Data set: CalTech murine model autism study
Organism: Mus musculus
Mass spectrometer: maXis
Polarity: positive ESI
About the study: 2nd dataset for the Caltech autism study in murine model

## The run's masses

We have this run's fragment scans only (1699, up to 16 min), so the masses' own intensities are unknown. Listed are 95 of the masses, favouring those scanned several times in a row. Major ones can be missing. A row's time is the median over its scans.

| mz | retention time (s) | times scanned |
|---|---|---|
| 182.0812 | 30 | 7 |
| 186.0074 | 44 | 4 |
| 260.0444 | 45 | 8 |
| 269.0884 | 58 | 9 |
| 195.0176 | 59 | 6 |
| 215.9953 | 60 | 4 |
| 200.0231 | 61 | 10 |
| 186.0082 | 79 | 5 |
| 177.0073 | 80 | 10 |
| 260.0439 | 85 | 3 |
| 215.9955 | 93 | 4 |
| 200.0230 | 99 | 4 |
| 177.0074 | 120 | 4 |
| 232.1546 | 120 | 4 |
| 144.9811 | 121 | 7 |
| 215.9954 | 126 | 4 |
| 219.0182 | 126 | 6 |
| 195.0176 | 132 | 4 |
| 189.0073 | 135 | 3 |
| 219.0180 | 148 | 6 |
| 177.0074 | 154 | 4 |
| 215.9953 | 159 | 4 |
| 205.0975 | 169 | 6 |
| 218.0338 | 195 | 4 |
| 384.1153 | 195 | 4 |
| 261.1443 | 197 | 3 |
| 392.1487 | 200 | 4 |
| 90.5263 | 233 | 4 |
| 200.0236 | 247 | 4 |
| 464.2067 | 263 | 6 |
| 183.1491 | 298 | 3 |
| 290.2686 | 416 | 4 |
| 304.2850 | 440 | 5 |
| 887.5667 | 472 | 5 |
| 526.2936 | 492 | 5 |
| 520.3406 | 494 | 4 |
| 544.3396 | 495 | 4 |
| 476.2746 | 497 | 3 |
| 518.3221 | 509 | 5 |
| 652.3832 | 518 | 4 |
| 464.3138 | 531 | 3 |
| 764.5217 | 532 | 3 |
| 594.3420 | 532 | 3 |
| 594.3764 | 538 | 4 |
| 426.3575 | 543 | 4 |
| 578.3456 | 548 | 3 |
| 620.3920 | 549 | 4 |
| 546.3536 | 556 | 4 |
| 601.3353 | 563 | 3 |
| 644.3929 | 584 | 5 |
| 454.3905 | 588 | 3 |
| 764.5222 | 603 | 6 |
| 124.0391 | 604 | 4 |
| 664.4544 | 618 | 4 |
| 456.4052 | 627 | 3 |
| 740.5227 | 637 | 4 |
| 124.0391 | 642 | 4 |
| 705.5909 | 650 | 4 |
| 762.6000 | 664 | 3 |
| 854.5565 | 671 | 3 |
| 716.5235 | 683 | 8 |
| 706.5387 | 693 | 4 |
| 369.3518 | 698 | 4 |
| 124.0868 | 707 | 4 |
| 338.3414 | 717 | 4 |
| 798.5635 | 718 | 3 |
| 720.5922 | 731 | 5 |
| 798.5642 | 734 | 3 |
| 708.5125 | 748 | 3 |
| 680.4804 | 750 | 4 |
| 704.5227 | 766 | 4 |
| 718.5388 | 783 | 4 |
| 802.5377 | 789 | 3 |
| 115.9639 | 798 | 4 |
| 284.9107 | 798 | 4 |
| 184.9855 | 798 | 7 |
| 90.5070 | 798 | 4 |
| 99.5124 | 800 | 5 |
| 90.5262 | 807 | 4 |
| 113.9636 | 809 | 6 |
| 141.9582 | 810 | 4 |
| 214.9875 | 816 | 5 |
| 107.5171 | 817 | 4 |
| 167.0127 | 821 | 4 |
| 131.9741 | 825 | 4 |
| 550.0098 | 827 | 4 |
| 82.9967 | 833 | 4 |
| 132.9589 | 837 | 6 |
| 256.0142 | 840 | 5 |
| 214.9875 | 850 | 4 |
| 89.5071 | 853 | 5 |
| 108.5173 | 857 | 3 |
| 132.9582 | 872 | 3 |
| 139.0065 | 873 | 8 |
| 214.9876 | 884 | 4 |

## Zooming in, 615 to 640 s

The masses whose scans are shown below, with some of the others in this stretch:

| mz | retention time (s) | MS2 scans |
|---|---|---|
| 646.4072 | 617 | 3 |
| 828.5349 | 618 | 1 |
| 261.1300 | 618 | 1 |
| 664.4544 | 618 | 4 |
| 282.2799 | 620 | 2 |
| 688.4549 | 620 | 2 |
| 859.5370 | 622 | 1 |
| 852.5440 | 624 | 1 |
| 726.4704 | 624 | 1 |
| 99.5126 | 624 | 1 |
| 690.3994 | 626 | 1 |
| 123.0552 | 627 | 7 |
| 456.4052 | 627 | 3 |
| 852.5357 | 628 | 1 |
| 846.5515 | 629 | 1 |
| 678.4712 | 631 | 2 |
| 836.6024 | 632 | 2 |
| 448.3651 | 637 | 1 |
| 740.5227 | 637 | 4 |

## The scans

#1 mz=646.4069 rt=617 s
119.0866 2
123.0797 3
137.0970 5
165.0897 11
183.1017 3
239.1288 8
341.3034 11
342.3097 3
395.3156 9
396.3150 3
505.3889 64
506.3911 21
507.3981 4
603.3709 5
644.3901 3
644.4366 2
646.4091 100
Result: Ion formula C33H61NO9P+; adduct and structure open. Class: Glycerophospholipids.
Peaks:
  123.0797: C8H11O+
  137.0970: C9H13O+
  165.0897: C10H13O2+
  183.1017: C10H15O3+
  239.1288: C13H19O4+
  341.3034: C21H41O3+
  395.3156: C24H43O4+
  505.3889: C31H53O5+
  507.3981: C31H56O3P+
  646.4091: precursor

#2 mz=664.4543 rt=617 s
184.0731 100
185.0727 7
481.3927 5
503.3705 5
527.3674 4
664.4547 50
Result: Likely formula C34H66NO9P ([M+H]+, ion C34H67NO9P+). Class: Glycerophospholipids.
Peaks:
  184.0731: C5H15NO4P+
  503.3705: C31H51O5+
  527.3674: C26H56O8P+
  664.4547: precursor

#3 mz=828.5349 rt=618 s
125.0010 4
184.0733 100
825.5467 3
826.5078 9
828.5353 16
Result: Likely formula C44H78NO11P ([M+H]+, ion C44H79NO11P+).
Peaks:
  184.0733: C5H15NO4P+
  828.5353: precursor
Candidates for C44H78NO11P [M+H]+, with the chance of each:
  CCCCCC=CCC1C(=CC2OC2CCCC(=O)OC(COC(=O)CCCCCCCCCCCCCCC)COP(=O)([O-])OCC[N+](C)(C)C)C(=O)CC1O: 0.22
  CCCCCCC=CCCCCCCCC(=O)OCC(COP(=O)([O-])OCC[N+](C)(C)C)OC(=O)CCCC=CCC1C(=O)CC(O)C1C=CC(O)CCCCC: 0.03
  other: 0.75

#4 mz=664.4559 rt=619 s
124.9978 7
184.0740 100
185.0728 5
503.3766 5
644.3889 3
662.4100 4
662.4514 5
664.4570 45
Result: Likely formula C34H66NO9P ([M+H]+, ion C34H67NO9P+). Class: Glycerophospholipids.

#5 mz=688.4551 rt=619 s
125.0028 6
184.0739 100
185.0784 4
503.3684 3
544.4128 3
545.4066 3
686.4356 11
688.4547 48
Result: Ion formula probably C36H67NO9P+. Class: Glycerophospholipids. This scan alone may not settle the call.

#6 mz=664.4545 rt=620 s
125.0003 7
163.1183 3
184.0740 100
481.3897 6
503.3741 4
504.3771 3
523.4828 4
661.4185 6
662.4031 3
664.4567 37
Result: Likely formula C34H66NO9P ([M+H]+, ion C34H67NO9P+). Class: Glycerophospholipids.
Peaks:
  125.0003: C2H6O4P+
  481.3897: C29H53O5+
  664.4567: precursor

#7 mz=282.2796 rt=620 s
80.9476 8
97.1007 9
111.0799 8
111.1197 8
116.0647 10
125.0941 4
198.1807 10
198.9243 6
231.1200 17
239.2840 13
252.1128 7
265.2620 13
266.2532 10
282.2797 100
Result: Ion formula C18H36NO+; adduct and structure open. This scan alone may not settle the call.

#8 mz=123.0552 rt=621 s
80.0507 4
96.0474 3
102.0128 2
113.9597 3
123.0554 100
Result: Likely formula C6H6N2O ([M+H]+, ion C6H7N2O+).

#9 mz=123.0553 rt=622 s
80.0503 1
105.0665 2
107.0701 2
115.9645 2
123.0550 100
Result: Ion formula probably C6H7N2O+.

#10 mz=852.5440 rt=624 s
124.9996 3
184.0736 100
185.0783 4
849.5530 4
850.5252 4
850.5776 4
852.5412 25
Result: Ion formula probably C46H79NO11P+.
Peaks:
  184.0736: C5H15NO4P+
  852.5412: precursor

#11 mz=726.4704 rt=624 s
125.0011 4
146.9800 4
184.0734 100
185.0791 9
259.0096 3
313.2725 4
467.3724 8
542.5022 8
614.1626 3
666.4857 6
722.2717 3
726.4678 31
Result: Ion formula probably C39H69NO9P+. Class: Glycerophospholipids.
Peaks:
  184.0734: C5H15NO4P+
  467.3724: C28H51O5+
  726.4678: precursor

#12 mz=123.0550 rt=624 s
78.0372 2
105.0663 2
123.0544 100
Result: Ion formula probably C6H7N2O+. This scan alone may not settle the call.

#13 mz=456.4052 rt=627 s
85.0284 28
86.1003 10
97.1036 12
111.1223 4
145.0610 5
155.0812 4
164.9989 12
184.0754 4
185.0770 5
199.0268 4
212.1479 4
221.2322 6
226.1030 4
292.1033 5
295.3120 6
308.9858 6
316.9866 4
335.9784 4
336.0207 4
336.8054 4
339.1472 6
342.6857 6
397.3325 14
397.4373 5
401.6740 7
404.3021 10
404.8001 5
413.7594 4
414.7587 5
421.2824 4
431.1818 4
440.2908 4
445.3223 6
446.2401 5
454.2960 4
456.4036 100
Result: Ion formula probably C27H54NO4+.

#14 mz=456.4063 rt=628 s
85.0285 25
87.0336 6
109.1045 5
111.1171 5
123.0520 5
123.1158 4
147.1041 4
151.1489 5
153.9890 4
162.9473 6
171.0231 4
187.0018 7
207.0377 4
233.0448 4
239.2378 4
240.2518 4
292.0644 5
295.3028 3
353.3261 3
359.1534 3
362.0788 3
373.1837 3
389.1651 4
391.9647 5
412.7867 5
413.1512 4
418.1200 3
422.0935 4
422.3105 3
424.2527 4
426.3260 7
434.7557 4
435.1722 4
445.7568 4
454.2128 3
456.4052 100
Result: Ion formula probably C27H54NO4+. This scan alone may not settle the call.

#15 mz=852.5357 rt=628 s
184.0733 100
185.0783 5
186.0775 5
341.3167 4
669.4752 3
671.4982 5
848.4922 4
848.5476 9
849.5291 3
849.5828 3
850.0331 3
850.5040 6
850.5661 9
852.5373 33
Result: Likely formula C46H78NO11P ([M+H]+, ion C46H79NO11P+). Class: Glycerophospholipids.
Peaks:
  184.0733: C5H15NO4P+
  341.3167: C25H41+
  852.5373: precursor

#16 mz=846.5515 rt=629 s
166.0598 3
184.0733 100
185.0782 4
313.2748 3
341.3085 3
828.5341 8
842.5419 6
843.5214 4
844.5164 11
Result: Likely formula C44H80NO12P ([M+H]+, ion C44H81NO12P+).
Peaks:
  184.0733: C5H15NO4P+
  828.5341: C44H79NO11P+

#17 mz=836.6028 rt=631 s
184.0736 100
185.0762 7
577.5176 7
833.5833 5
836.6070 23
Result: A weak lead: PC 40:6, C48H84NO8P, [M+H]+. The selected precursor is its M+2 isotope peak.

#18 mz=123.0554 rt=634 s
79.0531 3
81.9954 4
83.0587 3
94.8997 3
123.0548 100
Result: Ion formula C6H7N2O+; adduct and structure open. This scan alone may not settle the call.

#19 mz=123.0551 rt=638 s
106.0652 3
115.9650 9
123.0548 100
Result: Ion formula probably C6H7N2O+. This scan alone may not settle the call.

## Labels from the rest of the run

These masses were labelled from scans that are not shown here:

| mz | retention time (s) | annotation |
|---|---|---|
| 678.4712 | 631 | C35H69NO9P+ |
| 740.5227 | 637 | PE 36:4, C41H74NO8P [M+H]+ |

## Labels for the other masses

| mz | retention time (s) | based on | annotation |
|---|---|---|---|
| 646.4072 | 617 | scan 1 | C33H61NO9P+ |
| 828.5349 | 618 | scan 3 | probably C44H78NO11P [M+H]+ |
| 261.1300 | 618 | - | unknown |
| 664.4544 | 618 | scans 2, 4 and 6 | probably C34H66NO9P [M+H]+ |
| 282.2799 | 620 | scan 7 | probably C18H36NO+ |
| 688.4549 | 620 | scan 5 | tentatively C36H67NO9P+ |
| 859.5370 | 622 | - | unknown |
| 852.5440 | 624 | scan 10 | tentatively C46H79NO11P+ |
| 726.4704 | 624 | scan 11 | tentatively C39H69NO9P+ |
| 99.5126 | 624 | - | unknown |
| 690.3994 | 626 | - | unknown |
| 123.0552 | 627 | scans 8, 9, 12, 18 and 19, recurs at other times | probably C6H6N2O [M+H]+ (perhaps background, or a peak's tail) |
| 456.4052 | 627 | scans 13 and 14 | tentatively C27H54NO4+ |
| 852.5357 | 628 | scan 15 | probably C46H78NO11P [M+H]+ |
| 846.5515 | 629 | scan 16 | probably C44H80NO12P [M+H]+ |
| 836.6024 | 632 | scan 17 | perhaps an isotope peak of C48H85NO8P+ |
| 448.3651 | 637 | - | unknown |